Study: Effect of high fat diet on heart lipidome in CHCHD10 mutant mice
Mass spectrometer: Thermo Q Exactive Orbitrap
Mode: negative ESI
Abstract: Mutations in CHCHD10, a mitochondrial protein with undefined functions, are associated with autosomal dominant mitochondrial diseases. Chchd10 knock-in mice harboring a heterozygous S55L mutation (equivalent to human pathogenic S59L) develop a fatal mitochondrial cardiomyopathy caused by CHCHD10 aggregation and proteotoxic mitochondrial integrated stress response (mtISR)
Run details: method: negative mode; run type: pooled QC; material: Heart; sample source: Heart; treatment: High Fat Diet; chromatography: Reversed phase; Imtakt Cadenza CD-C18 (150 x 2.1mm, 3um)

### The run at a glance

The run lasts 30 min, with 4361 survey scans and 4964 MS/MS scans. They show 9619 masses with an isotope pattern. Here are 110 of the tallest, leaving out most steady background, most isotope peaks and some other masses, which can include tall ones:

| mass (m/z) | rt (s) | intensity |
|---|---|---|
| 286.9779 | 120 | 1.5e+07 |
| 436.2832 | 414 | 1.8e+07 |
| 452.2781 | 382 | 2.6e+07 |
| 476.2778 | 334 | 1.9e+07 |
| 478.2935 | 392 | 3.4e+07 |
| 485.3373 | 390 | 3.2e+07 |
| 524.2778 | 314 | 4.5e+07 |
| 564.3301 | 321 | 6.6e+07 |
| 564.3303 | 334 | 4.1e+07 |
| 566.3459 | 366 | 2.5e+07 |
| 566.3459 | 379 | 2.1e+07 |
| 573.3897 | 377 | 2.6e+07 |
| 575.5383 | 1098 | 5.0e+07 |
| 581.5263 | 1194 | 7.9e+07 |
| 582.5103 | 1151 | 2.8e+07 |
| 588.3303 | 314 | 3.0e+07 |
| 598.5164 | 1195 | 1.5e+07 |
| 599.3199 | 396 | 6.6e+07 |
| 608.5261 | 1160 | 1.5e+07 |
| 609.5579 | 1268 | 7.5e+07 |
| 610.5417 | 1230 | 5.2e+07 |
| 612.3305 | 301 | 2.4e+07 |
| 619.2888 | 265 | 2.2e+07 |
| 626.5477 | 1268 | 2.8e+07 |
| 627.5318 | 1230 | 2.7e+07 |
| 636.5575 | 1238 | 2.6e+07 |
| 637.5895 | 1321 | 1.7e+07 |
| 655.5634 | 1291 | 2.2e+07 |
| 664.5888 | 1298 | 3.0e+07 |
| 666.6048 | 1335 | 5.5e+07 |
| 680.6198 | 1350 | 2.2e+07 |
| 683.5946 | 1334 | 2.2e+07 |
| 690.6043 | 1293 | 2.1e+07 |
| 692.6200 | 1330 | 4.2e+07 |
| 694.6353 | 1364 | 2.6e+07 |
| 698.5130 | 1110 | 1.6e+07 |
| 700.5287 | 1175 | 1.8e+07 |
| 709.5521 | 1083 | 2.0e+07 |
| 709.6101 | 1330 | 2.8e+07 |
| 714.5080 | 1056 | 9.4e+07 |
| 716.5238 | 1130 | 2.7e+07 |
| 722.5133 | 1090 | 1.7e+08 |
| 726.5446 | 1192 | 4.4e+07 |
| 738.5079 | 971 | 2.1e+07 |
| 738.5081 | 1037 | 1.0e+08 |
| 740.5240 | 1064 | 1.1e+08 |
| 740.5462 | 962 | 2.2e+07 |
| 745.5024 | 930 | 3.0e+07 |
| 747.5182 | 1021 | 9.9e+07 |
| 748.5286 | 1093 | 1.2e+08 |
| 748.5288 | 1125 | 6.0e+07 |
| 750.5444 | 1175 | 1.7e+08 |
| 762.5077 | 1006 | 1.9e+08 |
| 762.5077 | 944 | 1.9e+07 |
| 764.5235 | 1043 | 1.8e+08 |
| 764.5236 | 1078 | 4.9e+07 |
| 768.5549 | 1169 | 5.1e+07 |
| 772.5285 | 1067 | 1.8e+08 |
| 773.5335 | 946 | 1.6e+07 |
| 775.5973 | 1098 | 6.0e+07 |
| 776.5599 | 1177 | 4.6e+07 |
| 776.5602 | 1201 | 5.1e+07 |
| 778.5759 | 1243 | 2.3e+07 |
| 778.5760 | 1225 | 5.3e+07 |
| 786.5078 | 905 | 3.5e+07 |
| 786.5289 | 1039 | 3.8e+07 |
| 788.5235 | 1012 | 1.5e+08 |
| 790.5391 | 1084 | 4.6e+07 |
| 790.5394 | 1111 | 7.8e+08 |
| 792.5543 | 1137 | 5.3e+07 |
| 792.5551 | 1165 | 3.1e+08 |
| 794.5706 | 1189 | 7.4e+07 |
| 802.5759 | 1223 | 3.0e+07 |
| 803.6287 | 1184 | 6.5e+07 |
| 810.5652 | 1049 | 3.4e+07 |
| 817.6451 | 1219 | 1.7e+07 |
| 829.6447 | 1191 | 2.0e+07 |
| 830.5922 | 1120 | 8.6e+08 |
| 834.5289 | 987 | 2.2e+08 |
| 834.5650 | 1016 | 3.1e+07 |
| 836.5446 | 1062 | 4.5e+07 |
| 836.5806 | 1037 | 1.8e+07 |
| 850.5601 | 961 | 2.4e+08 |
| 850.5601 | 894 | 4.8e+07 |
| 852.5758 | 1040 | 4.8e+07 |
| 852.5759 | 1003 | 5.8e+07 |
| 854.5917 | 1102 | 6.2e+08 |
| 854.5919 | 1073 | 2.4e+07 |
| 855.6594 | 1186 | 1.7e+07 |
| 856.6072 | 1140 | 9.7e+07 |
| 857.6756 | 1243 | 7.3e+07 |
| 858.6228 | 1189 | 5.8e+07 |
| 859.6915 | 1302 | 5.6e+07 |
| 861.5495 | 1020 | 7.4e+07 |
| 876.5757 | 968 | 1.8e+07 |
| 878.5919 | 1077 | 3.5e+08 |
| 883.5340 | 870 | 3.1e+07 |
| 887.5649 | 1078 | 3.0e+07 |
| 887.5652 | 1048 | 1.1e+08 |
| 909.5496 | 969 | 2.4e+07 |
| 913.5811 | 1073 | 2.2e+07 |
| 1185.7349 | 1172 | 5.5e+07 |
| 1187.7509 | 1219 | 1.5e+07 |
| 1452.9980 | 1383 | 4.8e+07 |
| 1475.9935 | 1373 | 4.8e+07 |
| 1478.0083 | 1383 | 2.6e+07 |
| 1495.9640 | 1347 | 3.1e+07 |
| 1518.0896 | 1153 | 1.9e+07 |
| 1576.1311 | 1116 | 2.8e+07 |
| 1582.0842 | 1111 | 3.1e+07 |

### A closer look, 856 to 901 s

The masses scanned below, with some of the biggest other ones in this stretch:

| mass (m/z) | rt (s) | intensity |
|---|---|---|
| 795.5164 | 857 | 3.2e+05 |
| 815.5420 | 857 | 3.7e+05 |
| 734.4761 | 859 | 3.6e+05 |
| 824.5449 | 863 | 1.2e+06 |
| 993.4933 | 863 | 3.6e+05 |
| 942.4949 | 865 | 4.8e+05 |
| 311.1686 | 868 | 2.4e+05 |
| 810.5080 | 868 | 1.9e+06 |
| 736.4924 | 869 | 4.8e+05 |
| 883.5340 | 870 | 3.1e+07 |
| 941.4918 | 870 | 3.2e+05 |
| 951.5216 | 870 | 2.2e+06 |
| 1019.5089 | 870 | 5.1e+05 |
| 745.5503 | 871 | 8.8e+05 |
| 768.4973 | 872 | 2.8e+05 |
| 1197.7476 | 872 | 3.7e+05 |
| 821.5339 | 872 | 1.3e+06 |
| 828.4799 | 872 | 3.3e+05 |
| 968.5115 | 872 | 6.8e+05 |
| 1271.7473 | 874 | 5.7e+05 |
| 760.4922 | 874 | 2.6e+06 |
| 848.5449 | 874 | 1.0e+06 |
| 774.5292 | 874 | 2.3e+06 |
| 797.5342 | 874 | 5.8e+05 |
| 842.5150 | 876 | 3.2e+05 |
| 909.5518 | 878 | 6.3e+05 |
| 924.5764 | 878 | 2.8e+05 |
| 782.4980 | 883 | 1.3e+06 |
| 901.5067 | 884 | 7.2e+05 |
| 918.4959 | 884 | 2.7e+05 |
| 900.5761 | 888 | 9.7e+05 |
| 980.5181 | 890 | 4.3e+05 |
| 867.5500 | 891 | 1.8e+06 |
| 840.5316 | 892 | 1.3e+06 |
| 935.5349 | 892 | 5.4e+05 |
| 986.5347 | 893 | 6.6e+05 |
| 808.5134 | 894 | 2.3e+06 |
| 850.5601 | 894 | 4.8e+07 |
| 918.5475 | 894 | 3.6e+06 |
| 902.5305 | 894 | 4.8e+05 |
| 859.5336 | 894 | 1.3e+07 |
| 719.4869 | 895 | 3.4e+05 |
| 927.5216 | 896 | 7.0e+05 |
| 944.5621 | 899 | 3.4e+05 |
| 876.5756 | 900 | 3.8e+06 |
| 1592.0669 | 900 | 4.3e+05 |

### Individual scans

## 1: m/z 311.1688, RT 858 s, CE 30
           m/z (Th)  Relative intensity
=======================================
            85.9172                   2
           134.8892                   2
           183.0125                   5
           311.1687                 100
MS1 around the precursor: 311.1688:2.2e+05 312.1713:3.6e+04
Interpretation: [M-H]- of C17H28O3S; a weak lead is C11-LAS, CCCCCCC(CCCC)c1ccc(S(=O)(=O)O)cc1 or something close to it.
Ranked candidates for C17H28O3S [M-H]-: 35% C11-LAS, CCCCCCC(CCCC)c1ccc(S(=O)(=O)O)cc1; 6% 4-undecan-3-ylbenzenesulfonic acid, CCCCCCCCC(CC)c1ccc(S(=O)(=O)O)cc1; 59% not listed
Peak assignments: 183.0125 C8H7O3S-; 311.1687 C17H27O3S- precursor

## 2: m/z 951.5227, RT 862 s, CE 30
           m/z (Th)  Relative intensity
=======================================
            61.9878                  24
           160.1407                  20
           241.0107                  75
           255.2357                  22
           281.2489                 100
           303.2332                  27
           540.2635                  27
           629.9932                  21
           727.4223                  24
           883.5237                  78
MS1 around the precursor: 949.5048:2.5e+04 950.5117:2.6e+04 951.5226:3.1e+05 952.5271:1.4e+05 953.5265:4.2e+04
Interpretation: Ion formula C48H81NaO15P-; adduct and structure open. This ion alone may not settle the call.

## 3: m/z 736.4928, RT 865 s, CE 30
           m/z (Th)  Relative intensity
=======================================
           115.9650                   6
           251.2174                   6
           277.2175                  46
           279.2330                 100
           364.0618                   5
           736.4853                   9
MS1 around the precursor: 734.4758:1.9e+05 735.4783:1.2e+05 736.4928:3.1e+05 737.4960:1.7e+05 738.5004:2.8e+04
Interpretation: Ion C41H71NO8P-, likely [M-H]- of C41H72NO8P; structure open. Class: Glycerophospholipids.
Peak assignments: 277.2175 C18H29O2-; 279.2330 C18H31O2-; 736.4853 C41H71NO8P- precursor

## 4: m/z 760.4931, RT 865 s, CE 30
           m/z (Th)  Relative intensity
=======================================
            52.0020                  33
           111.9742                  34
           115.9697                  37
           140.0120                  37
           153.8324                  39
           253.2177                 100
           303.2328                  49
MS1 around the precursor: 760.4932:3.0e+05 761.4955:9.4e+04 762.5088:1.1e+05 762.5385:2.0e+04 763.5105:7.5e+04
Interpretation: Tentative composition C43H71NO8P-.
Peak assignments: 140.0120 C2H7NO4P-; 253.2177 C16H29O2-; 303.2328 C20H31O2-

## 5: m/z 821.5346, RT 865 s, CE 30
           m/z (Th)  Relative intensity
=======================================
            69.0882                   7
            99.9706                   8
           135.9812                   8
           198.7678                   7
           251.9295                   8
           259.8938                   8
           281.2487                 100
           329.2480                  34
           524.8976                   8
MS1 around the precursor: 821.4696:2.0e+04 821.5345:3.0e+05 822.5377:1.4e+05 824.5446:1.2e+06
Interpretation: Ion C46H78O10P-, likely [M-H]- of C46H79O10P; structure open. Class: Glycerophospholipids.
Peak assignments: 281.2487 C18H33O2-; 329.2480 C22H33O2-

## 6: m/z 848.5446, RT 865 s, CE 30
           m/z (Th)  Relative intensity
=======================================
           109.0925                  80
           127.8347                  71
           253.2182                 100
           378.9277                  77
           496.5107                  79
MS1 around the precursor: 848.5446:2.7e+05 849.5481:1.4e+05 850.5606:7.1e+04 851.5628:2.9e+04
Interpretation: Likely the lipid PC 38:7 (C46H78NO8P, [M+HCOO]-). Much of the strong signal is not assigned to this ion.

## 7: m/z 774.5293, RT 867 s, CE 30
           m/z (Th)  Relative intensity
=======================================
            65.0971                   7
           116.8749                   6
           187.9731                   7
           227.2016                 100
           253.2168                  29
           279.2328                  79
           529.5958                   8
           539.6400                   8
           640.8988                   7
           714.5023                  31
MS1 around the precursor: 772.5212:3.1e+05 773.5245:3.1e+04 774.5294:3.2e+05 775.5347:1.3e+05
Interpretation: Ion C41H77NO10P-, likely [M+HCOO]- of C40H76NO8P; structure open. Class: Glycerophospholipids.
Peak assignments: 227.2016 C14H27O2-; 253.2168 C16H29O2-; 279.2328 C18H31O2-

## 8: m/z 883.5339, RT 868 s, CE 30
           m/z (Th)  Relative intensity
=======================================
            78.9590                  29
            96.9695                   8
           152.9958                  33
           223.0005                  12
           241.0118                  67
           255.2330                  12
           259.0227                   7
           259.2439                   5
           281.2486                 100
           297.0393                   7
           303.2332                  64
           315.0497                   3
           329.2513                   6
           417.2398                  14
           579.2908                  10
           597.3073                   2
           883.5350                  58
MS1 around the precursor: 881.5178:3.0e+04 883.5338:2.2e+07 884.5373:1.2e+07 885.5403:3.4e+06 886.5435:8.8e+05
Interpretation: The fragments point to phosphatidylinositol: PI 18:1_20:4, C47H81O13P, [M-H]-.
Peak assignments: 78.9590 O3P-; 96.9695 H2O4P-; 152.9958 C3H6O5P-; 223.0005 C6H8O7P-; 241.0118 C6H10O8P-; 255.2330 C16H31O2-; 259.0227 C6H12O9P-; 259.2439 C19H31-; 281.2486 C18H33O2-; 303.2332 C20H31O2-; 417.2398 C21H38O6P-; 883.5350 C47H80O13P- precursor

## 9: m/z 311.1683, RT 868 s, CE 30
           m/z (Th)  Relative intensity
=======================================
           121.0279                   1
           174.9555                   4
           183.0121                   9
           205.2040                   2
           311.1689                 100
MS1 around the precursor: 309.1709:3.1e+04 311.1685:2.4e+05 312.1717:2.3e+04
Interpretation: Tentative composition C17H27O3S-.
Peak assignments: 183.0121 C8H7O3S-; 311.1689 C17H27O3S- precursor

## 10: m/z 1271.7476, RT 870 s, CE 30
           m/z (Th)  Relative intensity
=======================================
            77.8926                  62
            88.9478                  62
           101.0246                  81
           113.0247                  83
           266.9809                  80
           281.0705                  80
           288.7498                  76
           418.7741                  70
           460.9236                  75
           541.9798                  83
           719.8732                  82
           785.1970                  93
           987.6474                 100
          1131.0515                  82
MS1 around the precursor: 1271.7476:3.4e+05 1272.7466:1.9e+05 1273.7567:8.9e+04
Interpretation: Tentative composition C61H111N2O25-. Much of the strong signal is not assigned to this ion.

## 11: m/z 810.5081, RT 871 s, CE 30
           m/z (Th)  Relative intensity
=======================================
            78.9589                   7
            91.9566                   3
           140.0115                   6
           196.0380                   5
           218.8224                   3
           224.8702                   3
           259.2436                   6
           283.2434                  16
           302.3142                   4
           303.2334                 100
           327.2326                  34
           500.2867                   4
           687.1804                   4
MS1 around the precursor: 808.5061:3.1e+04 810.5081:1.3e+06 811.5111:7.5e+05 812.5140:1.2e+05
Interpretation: phosphatidylethanolamine; PE 20:4_22:6; C47H74NO8P; [M-H]-.
Peak assignments: 78.9589 O3P-; 140.0115 C2H7NO4P-; 196.0380 C5H11NO5P-; 259.2436 C19H31-; 283.2434 C21H31-; 303.2334 C20H31O2-; 327.2326 C22H31O2-

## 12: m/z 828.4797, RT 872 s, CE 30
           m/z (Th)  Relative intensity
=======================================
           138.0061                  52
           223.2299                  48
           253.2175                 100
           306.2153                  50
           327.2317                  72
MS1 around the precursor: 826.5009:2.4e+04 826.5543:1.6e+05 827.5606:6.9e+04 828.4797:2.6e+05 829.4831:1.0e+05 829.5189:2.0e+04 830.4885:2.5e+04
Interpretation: Likely the lipid PE 38:7 (C43H72NO8P, [M-H+HCOONa]-). This ion alone may not settle the call.
Peak assignments: 253.2175 C16H29O2-

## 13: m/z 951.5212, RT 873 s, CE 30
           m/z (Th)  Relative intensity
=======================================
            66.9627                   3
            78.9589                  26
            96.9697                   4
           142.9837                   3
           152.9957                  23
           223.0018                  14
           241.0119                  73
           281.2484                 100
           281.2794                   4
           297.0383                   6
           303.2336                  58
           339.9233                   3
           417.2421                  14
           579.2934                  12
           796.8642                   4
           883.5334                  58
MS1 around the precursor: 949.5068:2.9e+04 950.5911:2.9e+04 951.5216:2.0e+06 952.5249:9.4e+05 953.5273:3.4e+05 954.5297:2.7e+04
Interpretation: Appears at about the same time as scan 8, and the two masses fit one molecule, C47H81O13P, as [M-H]- there and [M-H+HCOONa]- here. Likely the lipid PI 38:5 (C47H81O13P, [M-H+HCOONa]-). This ion alone may not settle the call.
Peak assignments: 78.9589 O3P-; 96.9697 H2O4P-; 281.2484 C18H33O2-; 303.2336 C20H31O2-

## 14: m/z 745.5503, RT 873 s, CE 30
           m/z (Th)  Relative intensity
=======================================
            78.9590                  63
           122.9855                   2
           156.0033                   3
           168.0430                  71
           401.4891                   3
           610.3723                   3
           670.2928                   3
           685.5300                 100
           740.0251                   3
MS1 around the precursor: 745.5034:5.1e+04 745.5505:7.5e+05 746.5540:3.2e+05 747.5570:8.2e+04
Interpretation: Lipid: SM 34:2;O2 (C39H77N2O6P, [M+HCOO]-).
Peak assignments: 78.9590 O3P-; 168.0430 C4H11NO4P-; 685.5300 C38H74N2O6P- loss of C2H4O2

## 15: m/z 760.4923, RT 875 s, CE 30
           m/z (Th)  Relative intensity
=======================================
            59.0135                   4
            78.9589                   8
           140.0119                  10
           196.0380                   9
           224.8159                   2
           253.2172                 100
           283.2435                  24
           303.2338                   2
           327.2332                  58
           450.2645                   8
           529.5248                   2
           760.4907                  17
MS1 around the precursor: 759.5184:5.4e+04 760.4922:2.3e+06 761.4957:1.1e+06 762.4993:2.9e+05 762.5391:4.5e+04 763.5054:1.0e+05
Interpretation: Elutes with scan 12, and together they fit one molecule, C43H72NO8P, as [M-H+HCOONa]- there and [M-H]- here. Fragments are those of a phosphatidylethanolamine. Mass fits PE 16:1_22:6, C43H72NO8P, as [M-H]-.
Peak assignments: 59.0135 C2H3O2-; 78.9589 O3P-; 140.0119 C2H7NO4P-; 196.0380 C5H11NO5P-; 253.2172 C16H29O2-; 283.2435 C21H31-; 327.2332 C22H31O2-; 450.2645 C28H36NO4-; 760.4907 C43H71NO8P- precursor

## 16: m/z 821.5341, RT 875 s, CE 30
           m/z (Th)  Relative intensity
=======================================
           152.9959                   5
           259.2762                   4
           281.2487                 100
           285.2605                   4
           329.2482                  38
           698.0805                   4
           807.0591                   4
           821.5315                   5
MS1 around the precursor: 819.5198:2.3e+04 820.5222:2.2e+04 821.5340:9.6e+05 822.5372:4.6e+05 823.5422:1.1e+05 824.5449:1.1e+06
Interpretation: The fragments point to phosphatidylglycerol (or its isomer BMP): PG 18:1_22:5, C46H79O10P, [M-H]-.
Peak assignments: 152.9959 C3H6O5P-; 281.2487 C18H33O2-; 329.2482 C22H33O2-; 821.5315 C46H78O10P- precursor

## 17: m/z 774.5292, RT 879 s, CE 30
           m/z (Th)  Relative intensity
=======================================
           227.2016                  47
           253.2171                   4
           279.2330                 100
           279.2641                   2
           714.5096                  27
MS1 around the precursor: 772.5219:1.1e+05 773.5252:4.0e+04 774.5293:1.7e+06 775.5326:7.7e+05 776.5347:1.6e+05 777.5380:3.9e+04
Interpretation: Fragments are those of a phosphatidylcholine. Mass fits PC 14:0_18:2, C40H76NO8P, as [M+HCOO]-.
Peak assignments: 227.2016 C14H27O2-; 253.2171 C16H29O2-; 279.2330 C18H31O2-; 714.5096 C39H73NO8P- loss of C2H4O2

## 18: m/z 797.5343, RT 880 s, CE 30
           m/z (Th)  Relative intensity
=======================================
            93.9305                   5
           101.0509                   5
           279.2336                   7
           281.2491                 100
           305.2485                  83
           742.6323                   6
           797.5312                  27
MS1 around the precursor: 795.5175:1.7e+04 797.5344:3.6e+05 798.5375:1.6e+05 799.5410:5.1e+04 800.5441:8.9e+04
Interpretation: Ion C44H78O10P-, likely [M-H]- of C44H79O10P; structure open. Class: Glycerophospholipids.
Peak assignments: 279.2336 C18H31O2-; 281.2491 C18H33O2-; 305.2485 C20H33O2-; 797.5312 C44H78O10P- precursor

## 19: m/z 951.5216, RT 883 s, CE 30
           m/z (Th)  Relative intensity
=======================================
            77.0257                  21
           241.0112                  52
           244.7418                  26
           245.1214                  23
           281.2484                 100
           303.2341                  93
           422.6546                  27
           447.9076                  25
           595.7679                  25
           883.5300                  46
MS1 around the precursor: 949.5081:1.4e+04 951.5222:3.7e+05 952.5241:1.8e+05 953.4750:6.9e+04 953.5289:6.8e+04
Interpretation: This mass peaks at the same time as that of scan 8, and together they fit one molecule, C47H81O13P, as [M-H]- there and [M-H+HCOONa]- here. So this ion is probably C48H81NaO15P-.

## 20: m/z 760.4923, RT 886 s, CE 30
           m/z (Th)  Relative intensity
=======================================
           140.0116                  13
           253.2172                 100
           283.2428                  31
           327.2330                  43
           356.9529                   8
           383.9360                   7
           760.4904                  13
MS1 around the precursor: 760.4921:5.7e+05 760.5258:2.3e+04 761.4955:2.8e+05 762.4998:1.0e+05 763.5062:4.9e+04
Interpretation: This mass peaks at the same time as that of scan 12, and together they fit one molecule, C43H72NO8P, as [M-H+HCOONa]- there and [M-H]- here. phosphatidylethanolamine; PE 16:1_22:6; C43H72NO8P; [M-H]-. Double-bond positions are not determined.
Peak assignments: 140.0116 C2H7NO4P-; 253.2172 C16H29O2-; 283.2428 C21H31-; 327.2330 C22H31O2-; 760.4904 C43H71NO8P- precursor

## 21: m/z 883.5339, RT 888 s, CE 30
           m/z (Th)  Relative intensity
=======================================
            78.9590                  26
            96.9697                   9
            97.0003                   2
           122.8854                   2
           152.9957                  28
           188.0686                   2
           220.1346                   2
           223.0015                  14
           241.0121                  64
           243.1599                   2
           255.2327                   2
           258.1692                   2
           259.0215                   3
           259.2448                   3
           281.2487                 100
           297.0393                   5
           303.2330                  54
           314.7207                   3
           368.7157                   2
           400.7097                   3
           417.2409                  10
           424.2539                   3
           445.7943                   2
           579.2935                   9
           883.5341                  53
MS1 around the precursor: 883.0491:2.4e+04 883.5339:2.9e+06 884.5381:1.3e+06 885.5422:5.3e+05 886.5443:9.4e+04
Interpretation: Fragments are those of a phosphatidylinositol. Mass fits PI 18:1_20:4, C47H81O13P, as [M-H]-. Double-bond positions are not determined.
Peak assignments: 78.9590 O3P-; 96.9697 H2O4P-; 152.9957 C3H6O5P-; 223.0015 C6H8O7P-; 241.0121 C6H10O8P-; 281.2487 C18H33O2-; 303.2330 C20H31O2-; 417.2409 C21H38O6P-; 579.2935 C27H48O11P-; 883.5341 C47H80O13P- precursor

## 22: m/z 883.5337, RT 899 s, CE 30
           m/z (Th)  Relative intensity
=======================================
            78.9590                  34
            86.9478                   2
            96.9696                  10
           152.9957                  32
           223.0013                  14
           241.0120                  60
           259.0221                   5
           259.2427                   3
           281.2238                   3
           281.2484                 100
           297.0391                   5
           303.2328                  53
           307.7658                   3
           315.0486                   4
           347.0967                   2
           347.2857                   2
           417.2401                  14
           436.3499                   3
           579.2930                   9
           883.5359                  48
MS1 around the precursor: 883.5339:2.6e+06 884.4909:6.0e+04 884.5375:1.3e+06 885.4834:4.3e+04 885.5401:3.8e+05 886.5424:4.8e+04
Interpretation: PI 18:1_20:4, C47H81O13P, [M-H]-; phosphatidylinositol by its class-specific fragments. Double-bond positions are not determined.
Peak assignments: 78.9590 O3P-; 96.9696 H2O4P-; 152.9957 C3H6O5P-; 223.0013 C6H8O7P-; 241.0120 C6H10O8P-; 259.0221 C6H12O9P-; 281.2484 C18H33O2-; 303.2328 C20H31O2-; 417.2401 C21H38O6P-; 579.2930 C27H48O11P-; 883.5359 C47H80O13P- precursor

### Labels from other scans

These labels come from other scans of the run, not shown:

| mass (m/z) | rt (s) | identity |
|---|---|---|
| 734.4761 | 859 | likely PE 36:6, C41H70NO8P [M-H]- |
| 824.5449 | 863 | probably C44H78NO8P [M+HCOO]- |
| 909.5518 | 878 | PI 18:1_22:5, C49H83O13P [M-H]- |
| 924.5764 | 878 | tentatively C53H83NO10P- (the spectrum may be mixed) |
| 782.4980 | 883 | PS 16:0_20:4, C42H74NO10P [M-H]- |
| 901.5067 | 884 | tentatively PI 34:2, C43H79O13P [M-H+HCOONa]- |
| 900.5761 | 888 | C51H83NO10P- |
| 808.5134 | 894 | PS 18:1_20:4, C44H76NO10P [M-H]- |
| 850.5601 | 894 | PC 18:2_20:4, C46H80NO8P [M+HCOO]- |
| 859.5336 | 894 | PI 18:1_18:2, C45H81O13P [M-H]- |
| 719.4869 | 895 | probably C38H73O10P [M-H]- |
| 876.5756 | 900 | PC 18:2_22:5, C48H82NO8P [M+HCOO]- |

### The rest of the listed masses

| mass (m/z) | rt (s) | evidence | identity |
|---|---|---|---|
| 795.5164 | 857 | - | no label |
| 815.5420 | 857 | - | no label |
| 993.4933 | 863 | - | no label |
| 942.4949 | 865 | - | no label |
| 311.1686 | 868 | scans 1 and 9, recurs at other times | tentatively C11-LAS or an isomer, C17H28O3S [M-H]-, usually a lab contaminant (perhaps background, or a peak's tail) |
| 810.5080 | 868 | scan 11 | PE 20:4_22:6, C47H74NO8P [M-H]- |
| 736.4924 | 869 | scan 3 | probably C41H72NO8P [M-H]- |
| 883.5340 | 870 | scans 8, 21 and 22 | PI 18:1_20:4, C47H81O13P [M-H]- |
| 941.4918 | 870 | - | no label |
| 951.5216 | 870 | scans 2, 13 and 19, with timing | probably [M-H+HCOONa]- of the molecule that gives 883.5340 (PI 18:1_20:4) |
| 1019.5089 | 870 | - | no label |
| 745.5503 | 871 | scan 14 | SM 34:2;O2, C39H77N2O6P [M+HCOO]- |
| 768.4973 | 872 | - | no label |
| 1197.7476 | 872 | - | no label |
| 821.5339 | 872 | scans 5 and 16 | PG 18:1_22:5 or its isomer BMP, C46H79O10P [M-H]- |
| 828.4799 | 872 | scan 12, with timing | probably [M-H+HCOONa]- of the molecule that gives 760.4922 (PE 16:1_22:6) |
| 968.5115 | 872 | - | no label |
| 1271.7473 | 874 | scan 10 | tentatively C61H111N2O25- (the spectrum may be mixed) |
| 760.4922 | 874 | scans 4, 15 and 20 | PE 16:1_22:6, C43H72NO8P [M-H]- |
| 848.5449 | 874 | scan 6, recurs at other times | likely PC 38:7, C46H78NO8P [M+HCOO]- (the spectrum may be mixed) (perhaps background, or a peak's tail) |
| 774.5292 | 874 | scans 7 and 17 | PC 14:0_18:2, C40H76NO8P [M+HCOO]- |
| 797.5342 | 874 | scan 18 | probably C44H79O10P [M-H]- |
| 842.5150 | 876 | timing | probably [M+HCOO+HCOONa]- of the molecule that gives 774.5292 (PC 14:0_18:2) |
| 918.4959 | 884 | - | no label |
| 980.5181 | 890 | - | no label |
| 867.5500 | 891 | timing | probably [M+NO3]- of the molecule that gives 850.5601 (PC 18:2_20:4) |
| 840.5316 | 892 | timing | probably [M+Cl]- of the molecule that gives 850.5601 (PC 18:2_20:4) |
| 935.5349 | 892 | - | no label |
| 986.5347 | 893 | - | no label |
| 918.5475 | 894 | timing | probably [M+HCOO+HCOONa]- of the molecule that gives 850.5601 (PC 18:2_20:4) |
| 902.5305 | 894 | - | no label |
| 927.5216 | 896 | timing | probably [M-H+HCOONa]- of the molecule that gives 859.5336 (PI 18:1_18:2) |
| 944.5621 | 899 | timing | probably [M+HCOO+HCOONa]- of the molecule that gives 876.5756 (PC 18:2_22:5) |
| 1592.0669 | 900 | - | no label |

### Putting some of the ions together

- At 870 s, 2 masses probably come from one molecule, PI 18:1_20:4 (C47H81O13P): 883.5340 [M-H]- and 951.5216 [M-H+HCOONa]-.
- At 874 s, 2 masses probably come from one molecule, PE 16:1_22:6 (C43H72NO8P): 760.4922 [M-H]- and 828.4799 [M-H+HCOONa]-.
- At 874 s, 2 masses probably come from one molecule, PC 14:0_18:2 (C40H76NO8P): 774.5292 [M+HCOO]- and 842.5150 [M+HCOO+HCOONa]-.
- At 894 s, 4 masses probably come from one molecule, PC 18:2_20:4 (C46H80NO8P): 850.5601 [M+HCOO]-, 840.5316 [M+Cl]-, 867.5500 [M+NO3]- and 918.5475 [M+HCOO+HCOONa]-.
- At 894 s, 2 masses probably come from one molecule, PI 18:1_18:2 (C45H81O13P): 859.5336 [M-H]- and 927.5216 [M-H+HCOONa]-.
- At 900 s, 2 masses probably come from one molecule, PC 18:2_22:5 (C48H82NO8P): 876.5756 [M+HCOO]- and 944.5621 [M+HCOO+HCOONa]-.